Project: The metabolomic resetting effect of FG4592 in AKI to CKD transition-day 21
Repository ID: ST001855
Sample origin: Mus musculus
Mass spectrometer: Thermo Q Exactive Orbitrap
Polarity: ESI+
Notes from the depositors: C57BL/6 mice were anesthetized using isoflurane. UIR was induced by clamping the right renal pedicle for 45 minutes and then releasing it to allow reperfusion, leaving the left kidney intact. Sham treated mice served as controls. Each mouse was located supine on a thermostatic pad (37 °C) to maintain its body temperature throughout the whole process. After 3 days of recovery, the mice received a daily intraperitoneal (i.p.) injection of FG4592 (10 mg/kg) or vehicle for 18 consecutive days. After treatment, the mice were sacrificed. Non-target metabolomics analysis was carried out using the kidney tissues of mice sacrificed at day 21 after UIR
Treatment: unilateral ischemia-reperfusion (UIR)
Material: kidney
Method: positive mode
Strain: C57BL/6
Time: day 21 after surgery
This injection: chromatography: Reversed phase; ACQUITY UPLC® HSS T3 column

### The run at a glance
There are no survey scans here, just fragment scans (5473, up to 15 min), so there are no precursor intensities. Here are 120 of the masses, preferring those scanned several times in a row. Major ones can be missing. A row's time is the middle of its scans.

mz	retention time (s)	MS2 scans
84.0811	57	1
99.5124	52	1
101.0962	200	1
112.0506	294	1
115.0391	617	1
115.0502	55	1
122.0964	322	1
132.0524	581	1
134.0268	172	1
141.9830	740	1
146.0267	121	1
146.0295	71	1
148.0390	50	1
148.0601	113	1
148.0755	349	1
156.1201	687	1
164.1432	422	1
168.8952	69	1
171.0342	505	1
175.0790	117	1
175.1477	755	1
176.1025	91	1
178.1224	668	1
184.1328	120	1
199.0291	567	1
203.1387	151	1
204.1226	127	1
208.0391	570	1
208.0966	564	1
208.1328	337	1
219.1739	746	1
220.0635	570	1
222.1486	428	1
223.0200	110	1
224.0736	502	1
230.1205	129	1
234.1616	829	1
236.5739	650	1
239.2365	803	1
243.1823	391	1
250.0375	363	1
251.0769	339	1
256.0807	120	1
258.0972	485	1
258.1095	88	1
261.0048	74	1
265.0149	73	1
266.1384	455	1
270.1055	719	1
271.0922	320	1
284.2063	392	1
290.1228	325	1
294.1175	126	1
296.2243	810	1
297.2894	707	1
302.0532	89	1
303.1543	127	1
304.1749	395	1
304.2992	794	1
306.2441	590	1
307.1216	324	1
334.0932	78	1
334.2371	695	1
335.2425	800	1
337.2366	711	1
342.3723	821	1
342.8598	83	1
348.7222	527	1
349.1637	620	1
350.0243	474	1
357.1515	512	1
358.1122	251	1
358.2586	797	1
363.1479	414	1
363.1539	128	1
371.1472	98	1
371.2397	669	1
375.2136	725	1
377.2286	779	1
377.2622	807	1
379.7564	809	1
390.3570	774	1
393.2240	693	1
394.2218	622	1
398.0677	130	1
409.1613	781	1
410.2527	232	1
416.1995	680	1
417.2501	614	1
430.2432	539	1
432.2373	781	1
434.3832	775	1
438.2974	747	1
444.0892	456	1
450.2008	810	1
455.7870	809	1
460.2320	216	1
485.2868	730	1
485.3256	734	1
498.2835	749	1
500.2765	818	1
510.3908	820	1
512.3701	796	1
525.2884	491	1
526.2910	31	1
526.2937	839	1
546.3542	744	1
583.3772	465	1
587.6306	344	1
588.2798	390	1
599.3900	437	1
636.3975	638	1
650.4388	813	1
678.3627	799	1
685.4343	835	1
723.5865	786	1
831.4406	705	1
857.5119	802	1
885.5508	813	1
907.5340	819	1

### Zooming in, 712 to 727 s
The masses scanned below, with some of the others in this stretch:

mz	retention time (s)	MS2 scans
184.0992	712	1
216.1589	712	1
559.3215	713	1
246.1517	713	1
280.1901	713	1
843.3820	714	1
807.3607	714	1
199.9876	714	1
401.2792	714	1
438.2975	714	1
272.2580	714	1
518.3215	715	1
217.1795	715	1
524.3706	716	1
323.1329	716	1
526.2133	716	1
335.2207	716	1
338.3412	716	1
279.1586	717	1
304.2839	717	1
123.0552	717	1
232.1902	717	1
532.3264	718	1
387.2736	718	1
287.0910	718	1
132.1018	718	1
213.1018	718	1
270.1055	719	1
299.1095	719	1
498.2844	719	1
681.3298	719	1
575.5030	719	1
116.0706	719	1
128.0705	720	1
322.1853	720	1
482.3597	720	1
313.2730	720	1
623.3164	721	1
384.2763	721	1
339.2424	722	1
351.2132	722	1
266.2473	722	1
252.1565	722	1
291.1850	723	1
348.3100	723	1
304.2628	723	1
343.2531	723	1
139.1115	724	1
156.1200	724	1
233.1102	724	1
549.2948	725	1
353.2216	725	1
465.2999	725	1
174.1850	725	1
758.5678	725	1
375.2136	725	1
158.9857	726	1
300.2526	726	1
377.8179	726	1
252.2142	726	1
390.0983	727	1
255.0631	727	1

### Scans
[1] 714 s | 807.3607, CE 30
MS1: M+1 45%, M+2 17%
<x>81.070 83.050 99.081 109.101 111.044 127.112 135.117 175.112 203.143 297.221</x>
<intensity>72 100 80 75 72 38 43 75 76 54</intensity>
Low-mass fragments fit 135.117 C10H15+, 127.112 C8H15O+, 111.044 C6H7O2+, 109.101 C8H13+, 99.081 C6H11O+, 83.050 C5H7O+, 81.070 C6H9+.

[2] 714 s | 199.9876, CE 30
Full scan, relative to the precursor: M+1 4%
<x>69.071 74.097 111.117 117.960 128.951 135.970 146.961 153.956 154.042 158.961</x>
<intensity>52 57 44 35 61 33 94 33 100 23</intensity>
Reads as iron adduct ion (FeC5H8N2O3+). A better scan would help confirm this. Estimated probability 0.94.

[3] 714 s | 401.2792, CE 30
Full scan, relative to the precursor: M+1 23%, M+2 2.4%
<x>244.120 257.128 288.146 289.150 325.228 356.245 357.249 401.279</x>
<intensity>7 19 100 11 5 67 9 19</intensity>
Best ion formula, uncertain: C24H37N2O3+. Estimated probability 0.66.
Peak assignments:
  401.279 C24H37N2O3+ precursor
  356.245 C22H32N2O2+•
  325.228 C21H29N2O+ loss of C3H8O2
  288.146 C16H20N2O3+•
  257.128 C15H17N2O2+ loss of C9H20O

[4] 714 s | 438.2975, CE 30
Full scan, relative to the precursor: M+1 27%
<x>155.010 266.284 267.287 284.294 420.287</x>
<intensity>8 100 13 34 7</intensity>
[M+H]+ of LPE O-16:1, C21H44NO6P; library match, given at the level the spectrum supports. Class: ether lysophosphatidylethanolamine.
Peak assignments:
  420.287 C21H43NO5P+ loss of H2O
  284.294 C18H38NO+ loss of C3H7O5P
  266.284 C18H36N+ loss of C3H9O6P
  155.010 C3H8O5P+

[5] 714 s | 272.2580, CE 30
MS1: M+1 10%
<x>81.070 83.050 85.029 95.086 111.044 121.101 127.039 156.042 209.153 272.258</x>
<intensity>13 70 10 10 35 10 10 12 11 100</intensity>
The ion is C16H34NO2+. Estimated probability 0.93.
Peak assignments:
  272.258 C16H34NO2+ precursor
  121.101 C9H13+
  95.086 C7H11+
  85.029 C4H5O2+
  83.050 C5H7O+
  81.070 C6H9+

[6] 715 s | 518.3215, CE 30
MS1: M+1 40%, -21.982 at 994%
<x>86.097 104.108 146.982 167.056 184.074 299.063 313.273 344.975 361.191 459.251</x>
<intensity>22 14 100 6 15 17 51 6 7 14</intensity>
Probably LPC 16:0, C24H50NO7P, as [M+Na]+. Estimated probability 0.77.
Peak assignments:
  459.251 C21H41NaO7P+ loss of C3H9N
  313.273 C19H37O3+
  146.982 C2H5NaO4P+
  104.108 C5H14NO+
  86.097 C5H12N+

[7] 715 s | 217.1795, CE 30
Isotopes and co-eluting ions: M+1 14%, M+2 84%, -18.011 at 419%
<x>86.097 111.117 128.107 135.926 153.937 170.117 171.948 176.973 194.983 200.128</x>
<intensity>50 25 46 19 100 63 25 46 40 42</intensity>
Low-mass fragments fit 111.117 C8H15+.

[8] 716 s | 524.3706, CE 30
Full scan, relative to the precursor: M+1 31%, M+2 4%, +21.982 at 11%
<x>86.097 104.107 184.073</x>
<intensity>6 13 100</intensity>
LPC 18:0, C26H54NO7P, [M+H]+; lysophosphatidylcholine by its class-specific fragments.
Peak assignments:
  184.073 C5H15NO4P+
  104.107 C5H14NO+
  86.097 C5H12N+

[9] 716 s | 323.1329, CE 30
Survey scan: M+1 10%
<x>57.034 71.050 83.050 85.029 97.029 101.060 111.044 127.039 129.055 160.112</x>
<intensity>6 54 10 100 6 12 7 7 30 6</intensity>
The ion is C13H23O9+. Estimated probability 1.00. Likely class: Organooxygen compounds.
Possible structures for C13H24O10 [M+H-H2O]+ (probability):
  methyl 2-O-fucopyranosyl-galactoside, COC1OC(CO)C(O)C(O)C1OC1OC(C)C(O)C(O)C1O: 6%
  COC1C(O)C(CO)OC(O)C1OC1OC(C)C(O)C(O)C1O: 6%
  not listed: 88%
Peak assignments:
  129.055 C6H9O3+ loss of C7H14O6
  127.039 C6H7O3+ loss of C7H16O6
  111.044 C6H7O2+
  101.060 C5H9O2+
  97.029 C5H5O2+
  85.029 C4H5O2+
  83.050 C5H7O+
  71.050 C4H7O+
  57.034 C3H5O+

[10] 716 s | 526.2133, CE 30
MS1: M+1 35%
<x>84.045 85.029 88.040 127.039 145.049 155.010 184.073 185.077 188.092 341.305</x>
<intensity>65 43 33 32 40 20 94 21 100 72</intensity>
Low-mass fragments fit 127.039 C6H7O3+, 88.040 C3H6NO2+, 85.029 C4H5O2+, 84.045 C4H6NO+. Possible markers: 84.045 (glutamate or glutamine fragment).

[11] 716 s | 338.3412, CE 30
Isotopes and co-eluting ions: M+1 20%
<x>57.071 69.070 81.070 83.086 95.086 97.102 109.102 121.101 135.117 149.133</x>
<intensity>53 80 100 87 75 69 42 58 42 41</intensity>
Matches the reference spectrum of FA 22:1 amide: C22H43NO, ion [M+H]+. Class: fatty acid amide.
Peak assignments:
  149.133 C11H17+
  135.117 C10H15+
  121.101 C9H13+
  109.102 C8H13+
  97.102 C7H13+
  95.086 C7H11+
  83.086 C6H11+
  81.070 C6H9+
  69.070 C5H9+
  57.071 C4H9+

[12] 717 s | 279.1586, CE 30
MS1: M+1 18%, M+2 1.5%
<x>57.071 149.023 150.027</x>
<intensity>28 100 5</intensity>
Tentatively Dibutyl phthalate, CCCCOC(=O)c1ccccc1C(=O)OCCCC or a related isomer (C16H22O4, [M+H]+). Estimated probability 0.55. Likely class: Benzene and substituted derivatives.
Peak assignments:
  149.023 C8H5O3+ loss of C8H18O
  57.071 C4H9+

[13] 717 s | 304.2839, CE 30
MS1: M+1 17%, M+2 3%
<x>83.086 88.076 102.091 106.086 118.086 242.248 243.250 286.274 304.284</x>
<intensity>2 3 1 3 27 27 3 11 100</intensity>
Ion C17H38NO3+, likely [M+H]+ of C17H37NO3; structure open. Estimated probability 0.86.
Possible structures for C17H37NO3 [M+H]+ (probability):
  CCCCCCCCCCC(O)CCN(CCO)CCO (in silico): 15%
  CCCCCCCCCCCC(O)CN(CCO)CCO (in silico): 7%
  not listed: 78%
Peak assignments:
  304.284 C17H38NO3+ precursor
  286.274 C17H36NO2+ loss of H2O
  242.248 C15H32NO+ loss of C2H6O2
  118.086 C5H12NO2+ loss of C12H26O
  106.086 C4H12NO2+ loss of C13H26O
  102.091 C5H12NO+
  88.076 C4H10NO+
  83.086 C6H11+

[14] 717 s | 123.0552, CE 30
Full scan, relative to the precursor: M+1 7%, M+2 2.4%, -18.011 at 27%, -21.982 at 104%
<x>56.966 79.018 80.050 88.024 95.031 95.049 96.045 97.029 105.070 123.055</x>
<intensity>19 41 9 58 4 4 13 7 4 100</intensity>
Ion C6H7N2O+, likely [M+H]+ of C6H6N2O; structure open.

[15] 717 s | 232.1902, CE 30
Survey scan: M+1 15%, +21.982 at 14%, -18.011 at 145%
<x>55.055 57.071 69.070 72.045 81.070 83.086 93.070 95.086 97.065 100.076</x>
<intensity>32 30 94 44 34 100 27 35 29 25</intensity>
Ion C12H26NO3+, likely [M+H]+ of C12H25NO3; structure open. Estimated probability 0.81.
Peak assignments:
  100.076 C5H10NO+ loss of C7H16O2
  97.065 C6H9O+
  95.086 C7H11+
  93.070 C7H9+
  83.086 C6H11+ loss of C6H15NO3
  81.070 C6H9+
  72.045 C3H6NO+ loss of C9H20O2
  69.070 C5H9+ loss of C7H17NO3
  57.071 C4H9+ loss of C8H17NO3
  55.055 C4H7+ loss of C8H19NO3

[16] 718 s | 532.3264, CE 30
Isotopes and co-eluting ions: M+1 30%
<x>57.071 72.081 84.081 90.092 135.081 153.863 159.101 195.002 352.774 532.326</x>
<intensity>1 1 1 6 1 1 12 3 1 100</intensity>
Low-mass fragments fit 159.101 C8H15O3+, 135.081 C9H11O+, 90.092 C4H12NO+, 84.081 C5H10N+, 72.081 C4H10N+, 57.071 C4H9+.

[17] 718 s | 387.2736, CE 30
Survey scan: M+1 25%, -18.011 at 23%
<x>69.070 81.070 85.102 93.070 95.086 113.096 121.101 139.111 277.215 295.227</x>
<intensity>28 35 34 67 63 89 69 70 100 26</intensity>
Ion C21H39O6+, likely [M+H]+ of C21H38O6; structure open. Estimated probability 0.72.
Peak assignments:
  295.227 C18H31O3+ loss of C3H8O3
  139.111 C9H15O+
  121.101 C9H13+
  113.096 C7H13O+
  95.086 C7H11+
  93.070 C7H9+
  85.102 C6H13+
  81.070 C6H9+
  69.070 C5H9+

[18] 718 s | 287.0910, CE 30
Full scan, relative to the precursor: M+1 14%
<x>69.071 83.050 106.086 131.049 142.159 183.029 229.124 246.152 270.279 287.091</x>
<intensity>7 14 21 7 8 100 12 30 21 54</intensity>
Ion C16H15O5+, likely [M+H]+ of C16H14O5; structure open. Estimated probability 0.99.
Peak assignments:
  287.091 C16H15O5+ precursor
  183.029 C8H7O5+ loss of C8H8
  131.049 C9H7O+ loss of C7H8O4
  83.050 C5H7O+
  69.071 C5H9+

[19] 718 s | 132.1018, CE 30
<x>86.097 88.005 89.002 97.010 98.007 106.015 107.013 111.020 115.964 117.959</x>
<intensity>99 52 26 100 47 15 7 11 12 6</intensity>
The ion is C6H14NO2+. Much of the strong signal is not assigned to this ion. The spectrum may be mixed.

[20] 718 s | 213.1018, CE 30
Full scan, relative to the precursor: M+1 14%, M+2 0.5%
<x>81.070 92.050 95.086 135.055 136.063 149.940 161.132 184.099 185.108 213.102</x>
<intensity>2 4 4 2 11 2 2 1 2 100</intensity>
[M+H]+ of C13H12N2O; best candidate, uncertain: N-(4-anilinophenyl)formamide, O=CNc1ccc(Nc2ccccc2)cc1. Estimated probability 0.69. Likely class: Benzene and substituted derivatives.
Possible structures for C13H12N2O [M+H]+ (probability):
  N-(4-anilinophenyl)formamide, O=CNc1ccc(Nc2ccccc2)cc1: 69%
  not listed: 31%
Peak assignments:
  213.102 C13H13N2O+ precursor
  185.108 C12H13N2+ loss of CO
  184.099 C12H12N2+•
  136.063 C7H8N2O+•
  135.055 C7H7N2O+ loss of C6H6
  92.050 C6H6N+ loss of C7H7NO
  81.070 C6H9+ loss of C7H4N2O

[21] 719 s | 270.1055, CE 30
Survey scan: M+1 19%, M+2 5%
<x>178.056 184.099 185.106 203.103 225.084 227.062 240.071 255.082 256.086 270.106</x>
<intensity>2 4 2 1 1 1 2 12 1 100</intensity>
Best ion formula, uncertain: C15H16N3S+. Estimated probability 0.72.
Peak assignments:
  270.106 C15H16N3S+ precursor
  255.082 C14H13N3S+•
  240.071 C14H12N2S+•
  184.099 C12H12N2+•
  178.056 C9H10N2S+•

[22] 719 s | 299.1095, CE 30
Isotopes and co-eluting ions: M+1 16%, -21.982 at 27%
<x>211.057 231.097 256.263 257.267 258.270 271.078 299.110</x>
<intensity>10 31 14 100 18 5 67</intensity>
The ion is C12H20NaO7+. Much of the strong signal is not assigned to this ion.

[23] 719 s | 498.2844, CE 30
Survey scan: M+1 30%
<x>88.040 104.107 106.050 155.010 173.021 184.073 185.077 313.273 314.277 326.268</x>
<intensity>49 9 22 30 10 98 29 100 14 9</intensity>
A weak lead: LPS 16:0, C22H44NO9P, [M+H]+. Estimated probability 0.56.
Peak assignments:
  313.273 C19H37O3+ loss of C3H8NO6P
  184.073 C5H15NO4P+
  173.021 C3H10O6P+
  155.010 C3H8O5P+
  106.050 C3H8NO3+
  104.107 C5H14NO+
  88.040 C3H6NO2+

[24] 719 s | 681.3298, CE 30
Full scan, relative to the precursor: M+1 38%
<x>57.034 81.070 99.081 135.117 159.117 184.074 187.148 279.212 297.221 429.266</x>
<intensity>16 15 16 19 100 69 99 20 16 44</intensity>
Low-mass fragments fit 159.117 C12H15+, 135.117 C10H15+, 99.081 C6H11O+, 81.070 C6H9+.

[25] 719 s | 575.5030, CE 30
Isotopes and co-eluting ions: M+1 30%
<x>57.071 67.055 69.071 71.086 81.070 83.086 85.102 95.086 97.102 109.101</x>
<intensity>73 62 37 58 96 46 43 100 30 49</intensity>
Ion C37H67O4+, likely [M+H-H2O]+ of C37H68O5; structure open. Estimated probability 0.94. Likely class: Glycerolipids.
Peak assignments:
  109.101 C8H13+
  97.102 C7H13+
  95.086 C7H11+
  85.102 C6H13+
  83.086 C6H11+
  81.070 C6H9+
  71.086 C5H11+
  69.071 C5H9+
  67.055 C5H7+
  57.071 C4H9+

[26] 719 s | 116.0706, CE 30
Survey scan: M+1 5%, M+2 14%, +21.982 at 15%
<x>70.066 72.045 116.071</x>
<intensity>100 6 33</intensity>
The ion is C5H10NO2+. Estimated probability 1.00. Likely class: Carboxylic acids and derivatives.
Peak assignments:
  116.071 C5H10NO2+ precursor
  72.045 C3H6NO+ loss of C2H4O
  70.066 C4H8N+ loss of CH2O2

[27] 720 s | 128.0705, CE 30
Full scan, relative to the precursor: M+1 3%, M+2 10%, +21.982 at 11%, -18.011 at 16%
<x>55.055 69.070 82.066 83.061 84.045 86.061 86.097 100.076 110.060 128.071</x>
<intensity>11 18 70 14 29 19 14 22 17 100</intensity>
The ion is C6H10NO2+. Estimated probability 1.00.
Peak assignments:
  128.071 C6H10NO2+ precursor
  110.060 C6H8NO+ loss of H2O
  100.076 C5H10NO+ loss of CO
  86.061 C4H8NO+ loss of C2H2O
  84.045 C4H6NO+ loss of C2H4O
  82.066 C5H8N+ loss of CH2O2
  69.070 C5H9+ loss of CHNO2
  55.055 C4H7+ loss of C2H3NO2

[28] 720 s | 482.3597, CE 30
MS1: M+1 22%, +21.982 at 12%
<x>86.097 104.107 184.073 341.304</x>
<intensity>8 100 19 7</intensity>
[M+H]+ of LPC O-16:0, C24H52NO6P; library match, given at the level the spectrum supports. (ether lysophosphatidylcholine).
Peak assignments:
  184.073 C5H15NO4P+
  104.107 C5H14NO+
  86.097 C5H12N+

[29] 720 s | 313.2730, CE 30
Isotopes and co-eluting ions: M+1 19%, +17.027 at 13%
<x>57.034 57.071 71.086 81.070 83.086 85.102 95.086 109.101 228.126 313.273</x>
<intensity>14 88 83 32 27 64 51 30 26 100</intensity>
The ion is C19H37O3+. Estimated probability 1.00. Likely class: Glycerolipids.
Peak assignments:
  313.273 C19H37O3+ precursor
  109.101 C8H13+
  95.086 C7H11+
  85.102 C6H13+
  83.086 C6H11+
  81.070 C6H9+
  71.086 C5H11+
  57.071 C4H9+
  57.034 C3H5O+

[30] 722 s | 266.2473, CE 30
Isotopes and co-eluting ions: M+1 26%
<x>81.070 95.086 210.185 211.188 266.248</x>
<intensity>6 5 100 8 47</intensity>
The ion is C17H32NO+. Estimated probability 0.95.
Peak assignments:
  266.248 C17H32NO+ precursor
  210.185 C13H24NO+ loss of C4H8
  95.086 C7H11+ loss of C10H21NO
  81.070 C6H9+ loss of C11H23NO

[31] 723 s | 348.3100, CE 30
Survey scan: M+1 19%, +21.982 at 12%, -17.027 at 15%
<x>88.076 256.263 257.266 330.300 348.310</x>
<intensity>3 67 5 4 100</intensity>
The ion is C19H42NO4+. Estimated probability 0.97.
Peak assignments:
  348.310 C19H42NO4+ precursor
  330.300 C19H40NO3+ loss of H2O
  256.263 C16H34NO+ loss of C3H8O3
  88.076 C4H10NO+

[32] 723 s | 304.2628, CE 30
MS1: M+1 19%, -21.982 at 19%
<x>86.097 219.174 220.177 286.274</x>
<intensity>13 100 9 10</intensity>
Ion C20H34NO+, likely [M+H]+ of C20H33NO; structure open. Estimated probability 0.98.
Peak assignments:
  219.174 C15H23O+ loss of C5H11N
  86.097 C5H12N+

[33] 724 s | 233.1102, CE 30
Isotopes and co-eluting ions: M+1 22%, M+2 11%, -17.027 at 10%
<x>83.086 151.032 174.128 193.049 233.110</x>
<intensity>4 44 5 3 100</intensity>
Ion C13H17N2S+, likely [M+H]+ of C13H16N2S; structure open. Estimated probability 0.98.
Possible structures for C13H16N2S [M+H]+ (probability):
  N-Cyclohexyl-1,3-benzothiazol-2-amine, c1ccc2sc(NC3CCCCC3)nc2c1: 30%
  not listed: 70%
Peak assignments:
  233.110 C13H17N2S+ precursor
  174.128 C12H16N+ loss of CHNS
  151.032 C7H7N2S+ loss of C6H10
  83.086 C6H11+ loss of C7H6N2S

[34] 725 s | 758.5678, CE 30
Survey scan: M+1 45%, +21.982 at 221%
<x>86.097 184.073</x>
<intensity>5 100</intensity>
Ion C42H81NO8P+, likely [M+H]+ of C42H80NO8P; structure open. Estimated probability 0.94. Likely class: Glycerophospholipids.
Peak assignments:
  184.073 C5H15NO4P+
  86.097 C5H12N+

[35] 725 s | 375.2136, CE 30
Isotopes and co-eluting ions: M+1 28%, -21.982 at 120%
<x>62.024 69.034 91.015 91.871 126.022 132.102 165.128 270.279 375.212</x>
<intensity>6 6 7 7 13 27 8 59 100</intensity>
Low-mass fragments fit 165.128 C11H17O+, 69.034 C4H5O+.

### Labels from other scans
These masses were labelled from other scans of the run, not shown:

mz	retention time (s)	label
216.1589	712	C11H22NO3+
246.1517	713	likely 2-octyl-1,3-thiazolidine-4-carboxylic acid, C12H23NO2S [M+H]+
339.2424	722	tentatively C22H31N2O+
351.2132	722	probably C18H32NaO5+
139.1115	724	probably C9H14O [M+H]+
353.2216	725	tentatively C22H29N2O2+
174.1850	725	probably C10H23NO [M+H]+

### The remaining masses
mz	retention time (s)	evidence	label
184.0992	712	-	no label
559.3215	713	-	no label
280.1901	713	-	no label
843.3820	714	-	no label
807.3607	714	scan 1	no label
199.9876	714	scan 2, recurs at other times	probably an iron adduct ion (perhaps background, or a peak's tail)
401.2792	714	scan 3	tentatively C24H37N2O3+
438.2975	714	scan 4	putatively LPE O-16:1, C21H44NO6P [M+H]+
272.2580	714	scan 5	C16H34NO2+
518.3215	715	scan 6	likely LPC 16:0, C24H50NO7P [M+Na]+
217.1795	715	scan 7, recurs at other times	no label (perhaps background, or a peak's tail)
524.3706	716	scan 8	LPC 18:0, C26H54NO7P [M+H]+
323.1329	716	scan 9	C13H23O9+
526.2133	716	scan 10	no label
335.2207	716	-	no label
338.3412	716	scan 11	putatively FA 22:1 amide, C22H43NO [M+H]+, usually a lab contaminant
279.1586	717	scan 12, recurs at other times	tentatively Dibutyl phthalate or an isomer, C16H22O4 [M+H]+, usually a lab contaminant (perhaps background, or a peak's tail)
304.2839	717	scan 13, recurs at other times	probably C17H37NO3 [M+H]+ (perhaps background, or a peak's tail)
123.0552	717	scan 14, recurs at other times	probably C6H6N2O [M+H]+ (perhaps background, or a peak's tail)
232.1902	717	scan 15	probably C12H25NO3 [M+H]+
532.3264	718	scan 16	no label
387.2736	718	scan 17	probably C21H38O6 [M+H]+
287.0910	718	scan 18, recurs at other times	probably C16H14O5 [M+H]+ (perhaps background, or a peak's tail)
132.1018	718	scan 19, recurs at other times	probably C6H14NO2+ (the spectrum may be mixed) (perhaps background, or a peak's tail)
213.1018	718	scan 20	tentatively N-(4-anilinophenyl)formamide, C13H12N2O [M+H]+, usually a lab contaminant
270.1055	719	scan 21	tentatively C15H16N3S+
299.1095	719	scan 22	probably C12H20NaO7+ (the spectrum may be mixed)
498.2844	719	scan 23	tentatively LPS 16:0, C22H44NO9P [M+H]+
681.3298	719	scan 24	no label
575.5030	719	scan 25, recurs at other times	probably C37H68O5 [M+H-H2O]+ (perhaps background, or a peak's tail)
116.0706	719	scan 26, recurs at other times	C5H10NO2+ (perhaps background, or a peak's tail)
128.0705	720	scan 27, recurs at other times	C6H10NO2+ (perhaps background, or a peak's tail)
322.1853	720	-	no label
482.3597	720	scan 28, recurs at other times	putatively LPC O-16:0, C24H52NO6P [M+H]+ (perhaps background, or a peak's tail)
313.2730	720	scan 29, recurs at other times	C19H37O3+ (perhaps background, or a peak's tail)
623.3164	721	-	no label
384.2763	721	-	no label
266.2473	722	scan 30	C17H32NO+
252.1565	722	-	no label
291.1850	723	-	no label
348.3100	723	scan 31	C19H42NO4+
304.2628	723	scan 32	probably C20H33NO [M+H]+
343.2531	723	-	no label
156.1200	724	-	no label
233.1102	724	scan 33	probably C13H16N2S [M+H]+
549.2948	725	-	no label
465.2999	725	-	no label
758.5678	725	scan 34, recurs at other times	probably C42H80NO8P [M+H]+ (perhaps background, or a peak's tail)
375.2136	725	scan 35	no label
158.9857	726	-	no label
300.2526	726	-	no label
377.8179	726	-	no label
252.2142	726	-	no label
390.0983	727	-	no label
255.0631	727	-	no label